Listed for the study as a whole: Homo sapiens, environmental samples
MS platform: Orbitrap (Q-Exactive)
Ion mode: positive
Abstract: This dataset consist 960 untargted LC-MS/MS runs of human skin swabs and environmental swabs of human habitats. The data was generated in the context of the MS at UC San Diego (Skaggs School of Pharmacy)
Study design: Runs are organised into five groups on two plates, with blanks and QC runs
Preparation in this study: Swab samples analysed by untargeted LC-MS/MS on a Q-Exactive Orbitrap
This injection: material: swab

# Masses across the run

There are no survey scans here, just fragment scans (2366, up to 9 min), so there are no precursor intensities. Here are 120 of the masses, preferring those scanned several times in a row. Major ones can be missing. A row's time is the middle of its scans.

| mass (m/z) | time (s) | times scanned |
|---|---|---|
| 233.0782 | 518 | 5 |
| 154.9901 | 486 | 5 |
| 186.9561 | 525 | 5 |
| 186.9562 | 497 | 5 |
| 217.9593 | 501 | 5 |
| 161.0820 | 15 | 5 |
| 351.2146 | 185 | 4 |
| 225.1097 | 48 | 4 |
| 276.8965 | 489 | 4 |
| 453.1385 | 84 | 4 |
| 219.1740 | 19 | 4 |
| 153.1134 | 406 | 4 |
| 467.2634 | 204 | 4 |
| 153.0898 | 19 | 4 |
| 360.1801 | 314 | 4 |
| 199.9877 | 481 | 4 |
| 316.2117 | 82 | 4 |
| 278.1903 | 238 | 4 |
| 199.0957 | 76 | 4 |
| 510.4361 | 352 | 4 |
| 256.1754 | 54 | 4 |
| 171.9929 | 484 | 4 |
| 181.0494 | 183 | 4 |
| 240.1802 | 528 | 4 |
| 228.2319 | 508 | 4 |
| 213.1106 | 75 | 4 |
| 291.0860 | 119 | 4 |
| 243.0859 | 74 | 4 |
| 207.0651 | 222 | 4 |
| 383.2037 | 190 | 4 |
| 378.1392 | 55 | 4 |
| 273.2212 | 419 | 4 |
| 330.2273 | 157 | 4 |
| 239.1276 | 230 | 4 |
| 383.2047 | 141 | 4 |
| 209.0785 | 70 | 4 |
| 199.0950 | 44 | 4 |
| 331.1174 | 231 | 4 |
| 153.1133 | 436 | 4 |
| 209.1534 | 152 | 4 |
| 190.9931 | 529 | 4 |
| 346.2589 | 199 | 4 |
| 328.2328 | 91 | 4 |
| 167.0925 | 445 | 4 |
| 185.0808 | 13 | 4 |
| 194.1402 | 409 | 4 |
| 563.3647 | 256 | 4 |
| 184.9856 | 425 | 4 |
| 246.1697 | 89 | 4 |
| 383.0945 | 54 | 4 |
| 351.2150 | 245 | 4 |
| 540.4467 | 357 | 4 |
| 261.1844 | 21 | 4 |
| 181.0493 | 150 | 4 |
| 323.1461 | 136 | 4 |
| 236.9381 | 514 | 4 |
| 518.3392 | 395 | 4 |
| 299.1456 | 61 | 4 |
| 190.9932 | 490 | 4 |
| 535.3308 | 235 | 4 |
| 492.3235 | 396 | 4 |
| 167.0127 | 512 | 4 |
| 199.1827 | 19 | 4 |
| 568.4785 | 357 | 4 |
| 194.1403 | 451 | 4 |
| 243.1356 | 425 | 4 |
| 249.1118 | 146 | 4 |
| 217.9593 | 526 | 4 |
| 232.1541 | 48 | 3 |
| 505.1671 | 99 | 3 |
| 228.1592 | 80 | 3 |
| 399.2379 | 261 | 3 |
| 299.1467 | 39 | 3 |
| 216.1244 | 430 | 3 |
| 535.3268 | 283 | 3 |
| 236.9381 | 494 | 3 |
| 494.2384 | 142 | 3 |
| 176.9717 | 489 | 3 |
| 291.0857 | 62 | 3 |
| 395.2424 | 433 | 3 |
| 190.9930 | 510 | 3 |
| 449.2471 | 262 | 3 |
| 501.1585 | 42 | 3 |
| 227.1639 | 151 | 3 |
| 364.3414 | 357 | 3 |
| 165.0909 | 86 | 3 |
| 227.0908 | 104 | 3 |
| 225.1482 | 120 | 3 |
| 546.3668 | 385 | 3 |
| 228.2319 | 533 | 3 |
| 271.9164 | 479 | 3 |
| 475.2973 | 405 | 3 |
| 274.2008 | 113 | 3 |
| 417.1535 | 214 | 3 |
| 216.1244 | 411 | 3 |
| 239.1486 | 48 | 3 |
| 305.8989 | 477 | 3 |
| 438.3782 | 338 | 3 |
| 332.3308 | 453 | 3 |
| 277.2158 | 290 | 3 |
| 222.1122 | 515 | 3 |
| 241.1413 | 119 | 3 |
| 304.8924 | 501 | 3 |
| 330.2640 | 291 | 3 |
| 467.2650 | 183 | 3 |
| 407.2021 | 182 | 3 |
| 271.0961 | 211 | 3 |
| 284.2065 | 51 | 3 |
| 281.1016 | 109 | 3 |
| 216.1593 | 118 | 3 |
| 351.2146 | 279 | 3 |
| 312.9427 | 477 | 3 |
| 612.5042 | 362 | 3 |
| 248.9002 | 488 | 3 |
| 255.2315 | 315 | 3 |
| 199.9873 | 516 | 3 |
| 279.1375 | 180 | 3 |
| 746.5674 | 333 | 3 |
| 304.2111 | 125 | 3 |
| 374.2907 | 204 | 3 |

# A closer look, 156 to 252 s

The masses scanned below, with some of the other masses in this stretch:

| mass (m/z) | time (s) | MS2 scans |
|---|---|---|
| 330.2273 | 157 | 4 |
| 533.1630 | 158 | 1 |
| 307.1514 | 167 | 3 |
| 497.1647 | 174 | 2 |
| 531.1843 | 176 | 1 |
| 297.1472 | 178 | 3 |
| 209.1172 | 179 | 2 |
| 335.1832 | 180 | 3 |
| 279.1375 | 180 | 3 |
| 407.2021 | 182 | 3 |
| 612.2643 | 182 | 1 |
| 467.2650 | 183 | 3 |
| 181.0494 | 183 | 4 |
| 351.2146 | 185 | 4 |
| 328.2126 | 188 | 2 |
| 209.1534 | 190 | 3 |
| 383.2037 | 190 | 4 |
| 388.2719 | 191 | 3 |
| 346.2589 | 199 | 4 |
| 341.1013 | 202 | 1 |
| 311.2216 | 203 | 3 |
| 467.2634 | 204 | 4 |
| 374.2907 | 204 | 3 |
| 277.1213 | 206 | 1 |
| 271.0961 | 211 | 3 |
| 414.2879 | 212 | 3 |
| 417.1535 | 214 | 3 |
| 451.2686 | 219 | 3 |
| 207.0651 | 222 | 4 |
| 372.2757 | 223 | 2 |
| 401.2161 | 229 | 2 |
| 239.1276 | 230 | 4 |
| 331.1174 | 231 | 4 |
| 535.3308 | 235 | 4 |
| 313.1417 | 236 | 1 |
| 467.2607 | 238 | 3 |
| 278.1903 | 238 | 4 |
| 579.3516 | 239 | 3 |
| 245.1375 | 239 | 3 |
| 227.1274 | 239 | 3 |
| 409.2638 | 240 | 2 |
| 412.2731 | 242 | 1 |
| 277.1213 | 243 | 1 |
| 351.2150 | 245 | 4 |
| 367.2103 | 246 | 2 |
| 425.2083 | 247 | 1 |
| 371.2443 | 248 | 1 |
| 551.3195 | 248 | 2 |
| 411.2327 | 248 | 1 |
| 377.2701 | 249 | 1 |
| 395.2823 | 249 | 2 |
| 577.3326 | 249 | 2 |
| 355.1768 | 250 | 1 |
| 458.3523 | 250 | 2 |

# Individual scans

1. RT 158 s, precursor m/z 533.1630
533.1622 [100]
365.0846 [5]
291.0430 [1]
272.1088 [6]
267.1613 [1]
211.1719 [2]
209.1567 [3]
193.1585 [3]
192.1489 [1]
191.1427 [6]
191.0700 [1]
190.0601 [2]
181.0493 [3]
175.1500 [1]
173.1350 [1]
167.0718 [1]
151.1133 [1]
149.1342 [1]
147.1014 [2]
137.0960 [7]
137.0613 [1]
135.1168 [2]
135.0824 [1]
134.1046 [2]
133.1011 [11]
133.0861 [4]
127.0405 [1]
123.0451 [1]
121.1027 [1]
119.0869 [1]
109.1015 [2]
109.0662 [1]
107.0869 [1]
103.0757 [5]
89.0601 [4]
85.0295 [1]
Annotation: Ion C24H30NaO12+, likely [M+Na]+ of C24H30O12; structure open. Confidence 0.95.
Peaks:
- m/z 533.1622 C24H30NaO12+ precursor
- m/z 365.0846 C15H18NaO9+ loss of C9H12O3
- m/z 193.1585 C13H21O+
- m/z 191.1427 C13H19O+
- m/z 191.0700 C11H11O3+
- m/z 190.0601 C9H11NaO3+•
- m/z 181.0493 C9H9O4+
- m/z 147.1014 C7H15O3+
- m/z 137.0960 C9H13O+
- m/z 135.1168 C10H15+
- m/z 133.1011 C10H13+
- m/z 133.0861 C6H13O3+
- m/z 123.0451 C7H7O2+
- m/z 109.1015 C8H13+
- m/z 103.0757 C5H11O2+
- m/z 89.0601 C4H9O2+

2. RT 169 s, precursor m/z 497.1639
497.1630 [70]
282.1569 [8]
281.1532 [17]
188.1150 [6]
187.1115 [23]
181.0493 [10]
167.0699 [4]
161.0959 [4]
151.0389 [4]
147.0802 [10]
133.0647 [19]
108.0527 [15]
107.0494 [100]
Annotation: Ion C21H30NaO12+, likely [M+Na]+ of C21H30O12; structure open. Confidence 0.96.
Peaks:
- m/z 497.1630 C21H30NaO12+ precursor
- m/z 281.1532 C19H21O2+
- m/z 187.1115 C13H15O+
- m/z 181.0493 C9H9O4+
- m/z 167.0699 C9H11O3+
- m/z 161.0959 C11H13O+
- m/z 151.0389 C8H7O3+
- m/z 147.0802 C10H11O+
- m/z 133.0647 C9H9O+
- m/z 107.0494 C7H7O+

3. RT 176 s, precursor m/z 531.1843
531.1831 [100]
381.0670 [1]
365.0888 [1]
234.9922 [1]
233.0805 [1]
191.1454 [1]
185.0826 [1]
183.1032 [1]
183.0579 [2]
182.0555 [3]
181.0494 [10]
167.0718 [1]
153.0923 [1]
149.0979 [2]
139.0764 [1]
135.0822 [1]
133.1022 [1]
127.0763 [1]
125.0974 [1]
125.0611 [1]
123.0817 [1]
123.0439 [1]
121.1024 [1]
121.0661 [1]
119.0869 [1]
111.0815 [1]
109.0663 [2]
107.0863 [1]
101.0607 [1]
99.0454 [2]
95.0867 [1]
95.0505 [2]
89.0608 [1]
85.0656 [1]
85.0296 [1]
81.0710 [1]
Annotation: Ion formula C25H32NaO11+; adduct and structure open. Another ion of the same compound would help confirm this.

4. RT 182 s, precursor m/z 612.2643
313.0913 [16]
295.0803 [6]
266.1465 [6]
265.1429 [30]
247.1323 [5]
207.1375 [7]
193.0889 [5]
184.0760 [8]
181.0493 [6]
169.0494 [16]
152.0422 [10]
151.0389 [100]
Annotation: Ion C29H42NO13+, likely [M+NH4]+ of C29H38O13; structure open. Confidence 0.97.
Ranked candidates for C29H38O13 [M+NH4]+:
- COc1cc(C(=O)OCC2OC(OC3CC4(C)COC(C)(C3)C4(O)C=CC(C)=CC(=O)O)C(O)C(O)C2O)ccc1O: 0.44
- something else: 0.56
Peaks:
- m/z 313.0913 C14H17O8+
- m/z 295.0803 C14H15O7+
- m/z 265.1429 C15H21O4+
- m/z 247.1323 C15H19O3+
- m/z 207.1375 C13H19O2+
- m/z 184.0760 C12H10NO+
- m/z 181.0493 C9H9O4+
- m/z 169.0494 C8H9O4+
- m/z 151.0389 C8H7O3+

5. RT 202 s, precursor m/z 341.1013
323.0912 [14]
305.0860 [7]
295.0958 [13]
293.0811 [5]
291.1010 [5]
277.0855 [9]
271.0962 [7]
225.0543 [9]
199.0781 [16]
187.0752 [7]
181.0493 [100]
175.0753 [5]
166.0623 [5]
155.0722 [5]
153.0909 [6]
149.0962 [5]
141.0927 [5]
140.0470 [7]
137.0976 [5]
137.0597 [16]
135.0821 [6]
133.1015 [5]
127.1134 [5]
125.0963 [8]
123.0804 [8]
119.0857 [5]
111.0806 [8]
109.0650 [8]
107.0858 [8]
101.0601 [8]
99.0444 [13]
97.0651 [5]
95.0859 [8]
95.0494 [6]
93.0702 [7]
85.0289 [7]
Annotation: Ion formula C19H17O6+; adduct and structure open. Confidence 0.97.
Peaks:
- m/z 323.0912 C19H15O5+ loss of H2O
- m/z 295.0958 C18H15O4+ loss of CH2O2
- m/z 293.0811 C18H13O4+ loss of CH4O2
- m/z 277.0855 C18H13O3+ loss of CH2O2 + H2O
- m/z 271.0962 C16H15O4+ loss of C3H2O2
- m/z 225.0543 C14H9O3+ loss of C5H8O3
- m/z 187.0752 C12H11O2+ loss of C7H6O4
- m/z 181.0493 C9H9O4+ loss of C10H8O2
- m/z 175.0753 C11H11O2+ loss of C8H6O4
- m/z 137.0597 C8H9O2+
- m/z 119.0857 C9H11+
- m/z 111.0806 C7H11O+
- m/z 109.0650 C7H9O+
- m/z 107.0858 C8H11+
- m/z 101.0601 C5H9O2+
- m/z 99.0444 C5H7O2+
- m/z 97.0651 C6H9O+
- m/z 95.0859 C7H11+
- m/z 95.0494 C6H7O+
- m/z 93.0702 C7H9+
- m/z 85.0289 C4H5O2+

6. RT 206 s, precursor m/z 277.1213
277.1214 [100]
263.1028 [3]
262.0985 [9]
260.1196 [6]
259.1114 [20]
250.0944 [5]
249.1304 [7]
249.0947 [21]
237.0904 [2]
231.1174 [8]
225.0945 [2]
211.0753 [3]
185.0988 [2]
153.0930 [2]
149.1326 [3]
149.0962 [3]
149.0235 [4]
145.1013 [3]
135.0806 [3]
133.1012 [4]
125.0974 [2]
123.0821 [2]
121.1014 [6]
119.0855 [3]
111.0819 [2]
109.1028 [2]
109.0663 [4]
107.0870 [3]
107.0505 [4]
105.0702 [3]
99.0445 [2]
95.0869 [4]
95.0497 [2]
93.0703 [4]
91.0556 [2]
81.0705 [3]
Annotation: Ion formula C19H17O2+; adduct and structure open.

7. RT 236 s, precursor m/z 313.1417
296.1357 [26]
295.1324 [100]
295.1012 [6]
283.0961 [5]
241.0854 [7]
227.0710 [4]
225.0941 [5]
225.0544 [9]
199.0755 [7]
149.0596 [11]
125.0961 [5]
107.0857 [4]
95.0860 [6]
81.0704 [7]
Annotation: Ion C19H21O4+, likely [M+H]+ of C19H20O4; structure open. Confidence 0.84.
Peaks:
- m/z 295.1324 C19H19O3+ loss of H2O
- m/z 283.0961 C17H15O4+ loss of C2H6
- m/z 241.0854 C15H13O3+ loss of C4H8O
- m/z 227.0710 C14H11O3+ loss of C5H10O
- m/z 225.0544 C14H9O3+ loss of C5H12O
- m/z 199.0755 C13H11O2+ loss of C6H10O2
- m/z 149.0596 C9H9O2+ loss of C10H12O2
- m/z 107.0857 C8H11+
- m/z 95.0860 C7H11+
- m/z 81.0704 C6H9+

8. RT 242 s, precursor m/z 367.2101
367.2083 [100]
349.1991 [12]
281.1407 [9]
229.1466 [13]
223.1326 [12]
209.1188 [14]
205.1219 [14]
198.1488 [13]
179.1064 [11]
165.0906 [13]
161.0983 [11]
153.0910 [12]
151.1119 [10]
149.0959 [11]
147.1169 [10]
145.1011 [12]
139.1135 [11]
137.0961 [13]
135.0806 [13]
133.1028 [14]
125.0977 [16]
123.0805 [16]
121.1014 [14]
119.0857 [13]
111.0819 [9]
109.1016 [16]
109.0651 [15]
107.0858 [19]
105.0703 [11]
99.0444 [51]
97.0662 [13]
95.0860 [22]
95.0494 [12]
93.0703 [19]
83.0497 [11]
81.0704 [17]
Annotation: Mass differences fit H2O to 349.1991. Candidate ion formulas, none certain: C20H31O6+, score 0.56. Top candidate: [M+H]+ of C20H30O6. Under C20H31O6+: fragment formulas: 223.1326 C13H19O3+, 205.1219 C13H17O2+, 179.1064 C11H15O2+, 165.0906 C10H13O2+, 153.0910 C9H13O2+, 151.1119 C10H15O+, 149.0959 C10H13O+, 147.1169 C11H15+, 145.1011 C11H13+, 137.0961 C9H13O+, 135.0806 C9H11O+, 121.1014 C9H13+, 119.0857 C9H11+, 109.1016 C8H13+, 109.0651 C7H9O+, 107.0858 C8H11+, 105.0703 C8H9+, 99.0444 C5H7O2+, 95.0860 C7H11+, 95.0494 C6H7O+, 93.0703 C7H9+, 83.0497 C5H7O+, 81.0704 C6H9+. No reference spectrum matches.

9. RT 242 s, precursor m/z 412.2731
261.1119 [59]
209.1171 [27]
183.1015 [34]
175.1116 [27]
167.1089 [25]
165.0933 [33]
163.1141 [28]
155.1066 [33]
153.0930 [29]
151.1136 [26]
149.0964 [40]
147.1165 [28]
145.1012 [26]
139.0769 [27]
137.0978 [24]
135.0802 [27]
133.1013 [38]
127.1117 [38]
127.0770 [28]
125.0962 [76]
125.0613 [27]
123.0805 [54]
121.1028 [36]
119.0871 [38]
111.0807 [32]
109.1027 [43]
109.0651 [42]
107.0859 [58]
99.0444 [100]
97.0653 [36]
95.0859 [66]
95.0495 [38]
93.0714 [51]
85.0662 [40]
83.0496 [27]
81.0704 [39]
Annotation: Fragments with one fitting formula: 155.1066 C9H15O2+, 149.0964 C10H13O+, 147.1165 C11H15+, 145.1012 C11H13+, 135.0802 C9H11O+, 133.1013 C10H13+, 127.1117 C8H15O+, 111.0807 C7H11O+, 109.0651 C7H9O+, 107.0859 C8H11+, 99.0444 C5H7O2+, 97.0653 C6H9O+, 95.0859 C7H11+, 95.0495 C6H7O+, 83.0496 C5H7O+, 81.0704 C6H9+. Formula: undetermined. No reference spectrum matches.

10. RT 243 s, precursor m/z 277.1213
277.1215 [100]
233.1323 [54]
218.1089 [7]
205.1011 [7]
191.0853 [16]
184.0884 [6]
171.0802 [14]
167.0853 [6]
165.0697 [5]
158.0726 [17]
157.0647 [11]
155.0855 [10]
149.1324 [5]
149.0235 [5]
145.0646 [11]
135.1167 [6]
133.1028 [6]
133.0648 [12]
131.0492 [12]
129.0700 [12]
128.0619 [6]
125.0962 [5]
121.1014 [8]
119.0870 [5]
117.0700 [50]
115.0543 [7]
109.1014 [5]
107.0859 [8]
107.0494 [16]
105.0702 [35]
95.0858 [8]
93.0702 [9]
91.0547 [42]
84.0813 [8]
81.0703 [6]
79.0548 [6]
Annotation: Mass differences fit CO2 to 233.1323. Fragments with one fitting formula: 155.0855 C12H11+, 149.1324 C11H17+, 135.1167 C10H15+, 129.0700 C10H9+, 121.1014 C9H13+, 117.0700 C9H9+, 115.0543 C9H7+, 109.1014 C8H13+, 107.0859 C8H11+, 107.0494 C7H7O+, 105.0702 C8H9+, 95.0858 C7H11+, 93.0702 C7H9+, 91.0547 C7H7+, 84.0813 C5H10N+, 81.0703 C6H9+, 79.0548 C6H7+. Candidate ion formulas, none certain: C11H21N2O4S+, score 0.18. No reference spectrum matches.

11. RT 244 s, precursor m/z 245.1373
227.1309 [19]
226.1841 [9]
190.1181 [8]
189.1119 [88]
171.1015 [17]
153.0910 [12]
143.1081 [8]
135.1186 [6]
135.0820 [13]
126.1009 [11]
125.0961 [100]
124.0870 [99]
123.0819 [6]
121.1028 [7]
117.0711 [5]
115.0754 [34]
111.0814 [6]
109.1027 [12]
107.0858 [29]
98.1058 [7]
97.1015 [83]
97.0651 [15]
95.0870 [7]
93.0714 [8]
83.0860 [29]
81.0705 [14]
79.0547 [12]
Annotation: Mass differences fit C6H10O5 to 83.0860. Fragments with one fitting formula: 171.1015 C9H15O3+, 124.0870 C6H10N3+, 115.0754 C6H11O2+, 107.0858 C8H11+, 97.1015 C7H13+, 97.0651 C6H9O+, 83.0860 C6H11+, 81.0705 C6H9+, 79.0547 C6H7+. Formula: undetermined. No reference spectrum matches.

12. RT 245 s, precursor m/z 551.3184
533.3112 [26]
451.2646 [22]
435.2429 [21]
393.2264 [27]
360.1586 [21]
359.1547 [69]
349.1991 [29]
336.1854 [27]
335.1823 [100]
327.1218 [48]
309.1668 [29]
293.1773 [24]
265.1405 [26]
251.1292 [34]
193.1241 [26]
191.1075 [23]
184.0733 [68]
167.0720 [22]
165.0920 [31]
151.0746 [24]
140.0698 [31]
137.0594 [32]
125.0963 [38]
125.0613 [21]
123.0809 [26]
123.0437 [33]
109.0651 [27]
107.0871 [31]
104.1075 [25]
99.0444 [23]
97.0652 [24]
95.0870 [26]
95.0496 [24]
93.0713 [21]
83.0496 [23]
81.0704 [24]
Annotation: Fragments with one fitting formula: 109.0651 C7H9O+, 104.1075 C5H14NO+, 99.0444 C5H7O2+, 97.0652 C6H9O+, 95.0496 C6H7O+, 83.0496 C5H7O+, 81.0704 C6H9+. Formula: undetermined. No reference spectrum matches.

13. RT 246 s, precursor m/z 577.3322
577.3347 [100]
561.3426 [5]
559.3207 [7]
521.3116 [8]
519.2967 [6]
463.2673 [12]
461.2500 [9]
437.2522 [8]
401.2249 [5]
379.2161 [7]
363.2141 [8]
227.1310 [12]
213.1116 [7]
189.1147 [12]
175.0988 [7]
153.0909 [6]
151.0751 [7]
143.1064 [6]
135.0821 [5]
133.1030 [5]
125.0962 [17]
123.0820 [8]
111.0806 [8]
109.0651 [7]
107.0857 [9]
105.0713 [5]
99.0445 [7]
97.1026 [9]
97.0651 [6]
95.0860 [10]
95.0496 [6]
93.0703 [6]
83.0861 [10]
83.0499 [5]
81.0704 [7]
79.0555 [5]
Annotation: Fragments with one fitting formula: 111.0806 C7H11O+, 109.0651 C7H9O+, 107.0857 C8H11+, 99.0445 C5H7O2+, 97.0651 C6H9O+, 95.0860 C7H11+, 95.0496 C6H7O+, 93.0703 C7H9+, 83.0861 C6H11+, 83.0499 C5H7O+, 81.0704 C6H9+. Formula: undetermined. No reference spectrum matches.

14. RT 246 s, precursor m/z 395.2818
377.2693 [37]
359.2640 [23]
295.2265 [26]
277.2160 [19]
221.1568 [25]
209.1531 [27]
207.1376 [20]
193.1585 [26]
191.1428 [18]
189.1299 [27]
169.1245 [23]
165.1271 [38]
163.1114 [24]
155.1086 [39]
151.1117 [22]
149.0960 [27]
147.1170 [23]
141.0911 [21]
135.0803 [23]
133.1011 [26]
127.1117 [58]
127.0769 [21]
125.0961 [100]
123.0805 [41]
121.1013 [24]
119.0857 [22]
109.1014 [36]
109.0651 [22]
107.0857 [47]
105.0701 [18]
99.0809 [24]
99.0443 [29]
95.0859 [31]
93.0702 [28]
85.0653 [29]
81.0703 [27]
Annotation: Fragments with one fitting formula: 151.1117 C10H15O+, 149.0960 C10H13O+, 147.1170 C11H15+, 141.0911 C8H13O2+, 135.0803 C9H11O+, 133.1011 C10H13+, 127.1117 C8H15O+, 121.1013 C9H13+, 119.0857 C9H11+, 109.1014 C8H13+, 109.0651 C7H9O+, 107.0857 C8H11+, 105.0701 C8H9+, 99.0809 C6H11O+, 99.0443 C5H7O2+, 95.0859 C7H11+, 93.0702 C7H9+, 85.0653 C5H9O+, 81.0703 C6H9+. Candidate ion formulas, none certain: C20H43O5S+, score 0.30. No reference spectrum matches.

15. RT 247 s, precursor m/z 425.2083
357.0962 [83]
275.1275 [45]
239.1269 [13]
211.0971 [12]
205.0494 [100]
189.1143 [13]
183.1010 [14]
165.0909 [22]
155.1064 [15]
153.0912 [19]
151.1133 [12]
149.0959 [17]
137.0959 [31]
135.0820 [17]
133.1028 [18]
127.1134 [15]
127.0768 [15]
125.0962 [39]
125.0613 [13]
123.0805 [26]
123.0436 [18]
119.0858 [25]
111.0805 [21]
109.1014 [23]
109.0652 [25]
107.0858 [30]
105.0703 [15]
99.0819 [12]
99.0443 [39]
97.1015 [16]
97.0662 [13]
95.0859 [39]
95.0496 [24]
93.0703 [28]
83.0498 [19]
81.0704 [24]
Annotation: Fragments with one fitting formula: 149.0959 C10H13O+, 137.0959 C9H13O+, 119.0858 C9H11+, 111.0805 C7H11O+, 109.1014 C8H13+, 109.0652 C7H9O+, 107.0858 C8H11+, 105.0703 C8H9+, 99.0443 C5H7O2+, 97.1015 C7H13+, 95.0859 C7H11+, 95.0496 C6H7O+, 93.0703 C7H9+, 83.0498 C5H7O+, 81.0704 C6H9+. Formula: undetermined. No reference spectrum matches.

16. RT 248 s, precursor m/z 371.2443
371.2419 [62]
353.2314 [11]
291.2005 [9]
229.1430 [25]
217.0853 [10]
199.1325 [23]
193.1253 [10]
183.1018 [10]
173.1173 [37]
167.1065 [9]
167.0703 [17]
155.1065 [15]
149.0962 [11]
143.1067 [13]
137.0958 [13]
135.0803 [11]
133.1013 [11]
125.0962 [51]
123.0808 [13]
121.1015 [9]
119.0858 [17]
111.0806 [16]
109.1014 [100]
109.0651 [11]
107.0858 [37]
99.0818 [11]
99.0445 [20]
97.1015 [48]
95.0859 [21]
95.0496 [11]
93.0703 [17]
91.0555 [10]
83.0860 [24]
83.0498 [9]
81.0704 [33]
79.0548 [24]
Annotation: Ion formula probably C20H35O6+. This scan alone may not settle the call. Confidence 0.70.
Peaks:
- m/z 371.2419 C20H35O6+ precursor
- m/z 353.2314 C20H33O5+ loss of H2O
- m/z 229.1430 C12H21O4+ loss of C8H14O2
- m/z 199.1325 C11H19O3+ loss of C9H16O3
- m/z 183.1018 C10H15O3+ loss of C10H20O3
- m/z 173.1173 C9H17O3+ loss of C11H18O3
- m/z 167.1065 C10H15O2+
- m/z 167.0703 C9H11O3+
- m/z 155.1065 C9H15O2+
- m/z 149.0962 C10H13O+
- m/z 143.1067 C8H15O2+
- m/z 137.0958 C9H13O+
- m/z 135.0803 C9H11O+
- m/z 133.1013 C10H13+
- m/z 121.1015 C9H13+
- m/z 119.0858 C9H11+
- m/z 111.0806 C7H11O+
- m/z 109.1014 C8H13+
- m/z 109.0651 C7H9O+
- m/z 107.0858 C8H11+
- m/z 99.0445 C5H7O2+
- m/z 97.1015 C7H13+
- m/z 95.0859 C7H11+
- m/z 95.0496 C6H7O+
- m/z 93.0703 C7H9+
- m/z 83.0860 C6H11+
- m/z 83.0498 C5H7O+
- m/z 81.0704 C6H9+
- m/z 79.0548 C6H7+

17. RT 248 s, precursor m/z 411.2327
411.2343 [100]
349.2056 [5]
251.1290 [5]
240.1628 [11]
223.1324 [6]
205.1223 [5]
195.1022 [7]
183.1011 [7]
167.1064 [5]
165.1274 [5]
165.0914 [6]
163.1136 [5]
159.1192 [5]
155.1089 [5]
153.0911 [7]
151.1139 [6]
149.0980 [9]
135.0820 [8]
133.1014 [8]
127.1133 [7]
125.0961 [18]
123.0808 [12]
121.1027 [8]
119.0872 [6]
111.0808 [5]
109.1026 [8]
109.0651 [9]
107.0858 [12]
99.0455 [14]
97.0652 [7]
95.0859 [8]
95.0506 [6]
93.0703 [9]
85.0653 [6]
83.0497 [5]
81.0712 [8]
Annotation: Fragments with one fitting formula: 165.1274 C11H17O+, 165.0914 C10H13O2+, 133.1014 C10H13+, 111.0808 C7H11O+, 109.0651 C7H9O+, 107.0858 C8H11+, 97.0652 C6H9O+, 95.0859 C7H11+, 93.0703 C7H9+, 85.0653 C5H9O+, 83.0497 C5H7O+. Formula: undetermined. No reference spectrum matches.

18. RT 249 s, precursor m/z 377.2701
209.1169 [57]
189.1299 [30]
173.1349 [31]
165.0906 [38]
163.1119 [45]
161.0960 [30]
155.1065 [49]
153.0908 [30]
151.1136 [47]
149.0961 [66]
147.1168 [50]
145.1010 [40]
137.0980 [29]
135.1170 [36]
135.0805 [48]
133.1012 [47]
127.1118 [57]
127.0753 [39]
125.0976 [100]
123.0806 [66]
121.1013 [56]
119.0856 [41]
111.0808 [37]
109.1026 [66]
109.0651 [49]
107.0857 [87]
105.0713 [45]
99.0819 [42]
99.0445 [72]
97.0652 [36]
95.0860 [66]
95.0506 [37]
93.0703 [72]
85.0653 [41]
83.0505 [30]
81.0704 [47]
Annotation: Fragments with one fitting formula: 163.1119 C11H15O+, 155.1065 C9H15O2+, 149.0961 C10H13O+, 147.1168 C11H15+, 145.1010 C11H13+, 135.1170 C10H15+, 135.0805 C9H11O+, 133.1012 C10H13+, 127.1118 C8H15O+, 127.0753 C7H11O2+, 121.1013 C9H13+, 119.0856 C9H11+, 111.0808 C7H11O+, 109.0651 C7H9O+, 107.0857 C8H11+, 99.0445 C5H7O2+, 97.0652 C6H9O+, 95.0860 C7H11+, 93.0703 C7H9+, 85.0653 C5H9O+, 81.0704 C6H9+. Formula: undetermined. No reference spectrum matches.

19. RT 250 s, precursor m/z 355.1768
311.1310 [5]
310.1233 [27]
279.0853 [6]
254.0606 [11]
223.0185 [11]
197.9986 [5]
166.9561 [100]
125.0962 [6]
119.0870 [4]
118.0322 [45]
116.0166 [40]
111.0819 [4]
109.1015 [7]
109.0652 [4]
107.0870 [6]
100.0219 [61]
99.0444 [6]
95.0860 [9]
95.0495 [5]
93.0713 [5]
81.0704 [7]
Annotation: Fragments with one fitting formula: 109.1015 C8H13+, 99.0444 C5H7O2+, 95.0860 C7H11+, 81.0704 C6H9+. Formula: undetermined. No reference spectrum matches.

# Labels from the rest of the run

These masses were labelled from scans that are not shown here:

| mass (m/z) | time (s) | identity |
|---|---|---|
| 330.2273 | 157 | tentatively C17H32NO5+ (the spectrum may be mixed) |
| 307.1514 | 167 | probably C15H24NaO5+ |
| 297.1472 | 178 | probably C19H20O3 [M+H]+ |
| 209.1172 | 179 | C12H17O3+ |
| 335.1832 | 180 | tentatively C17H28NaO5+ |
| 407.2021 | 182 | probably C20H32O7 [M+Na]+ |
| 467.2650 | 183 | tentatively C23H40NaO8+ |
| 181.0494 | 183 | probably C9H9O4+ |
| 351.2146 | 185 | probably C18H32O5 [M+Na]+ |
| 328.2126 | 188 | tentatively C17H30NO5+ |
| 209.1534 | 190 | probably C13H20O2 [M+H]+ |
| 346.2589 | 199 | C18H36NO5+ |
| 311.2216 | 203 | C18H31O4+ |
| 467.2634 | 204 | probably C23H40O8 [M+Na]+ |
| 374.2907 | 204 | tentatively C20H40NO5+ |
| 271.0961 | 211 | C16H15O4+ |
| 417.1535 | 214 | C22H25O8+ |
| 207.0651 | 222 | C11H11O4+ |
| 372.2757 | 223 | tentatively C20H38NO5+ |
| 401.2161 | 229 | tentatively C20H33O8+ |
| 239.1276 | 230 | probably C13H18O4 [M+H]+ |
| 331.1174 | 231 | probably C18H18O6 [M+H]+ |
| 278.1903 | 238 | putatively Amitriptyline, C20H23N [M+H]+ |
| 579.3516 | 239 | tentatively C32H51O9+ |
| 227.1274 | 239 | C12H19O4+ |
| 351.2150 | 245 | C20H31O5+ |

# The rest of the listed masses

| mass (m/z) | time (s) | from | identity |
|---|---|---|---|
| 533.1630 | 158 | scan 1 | probably C24H30O12 [M+Na]+ |
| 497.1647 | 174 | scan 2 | probably C21H30O12 [M+Na]+ |
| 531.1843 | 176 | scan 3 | probably C25H32NaO11+ |
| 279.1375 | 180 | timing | probably [M+H-H2O]+ of the molecule that gives 297.1472 (C19H20O3) |
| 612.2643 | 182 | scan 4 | probably C29H38O13 [M+NH4]+ |
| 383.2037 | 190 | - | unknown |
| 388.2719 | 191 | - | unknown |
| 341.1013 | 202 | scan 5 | C19H17O6+ |
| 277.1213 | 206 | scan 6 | probably C19H17O2+ |
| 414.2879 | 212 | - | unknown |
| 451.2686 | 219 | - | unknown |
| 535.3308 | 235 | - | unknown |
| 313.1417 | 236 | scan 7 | probably C19H20O4 [M+H]+ |
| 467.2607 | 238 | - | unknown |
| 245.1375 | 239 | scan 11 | unknown |
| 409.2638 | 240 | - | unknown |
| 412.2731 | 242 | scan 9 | unknown |
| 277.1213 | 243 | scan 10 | unknown |
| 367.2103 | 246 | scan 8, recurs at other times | unknown (perhaps background, or a peak's tail) |
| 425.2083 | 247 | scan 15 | unknown |
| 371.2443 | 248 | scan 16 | tentatively C20H35O6+ |
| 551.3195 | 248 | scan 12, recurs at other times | unknown (perhaps background, or a peak's tail) |
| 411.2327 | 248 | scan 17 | unknown |
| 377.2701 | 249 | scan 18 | unknown |
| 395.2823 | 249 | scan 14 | unknown |
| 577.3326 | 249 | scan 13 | unknown |
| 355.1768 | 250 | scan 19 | unknown |
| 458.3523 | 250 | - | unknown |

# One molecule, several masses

- At 178 s, 2 masses probably come from one molecule, C19H20O3: 297.1472 [M+H]+ and 279.1375 [M+H-H2O]+.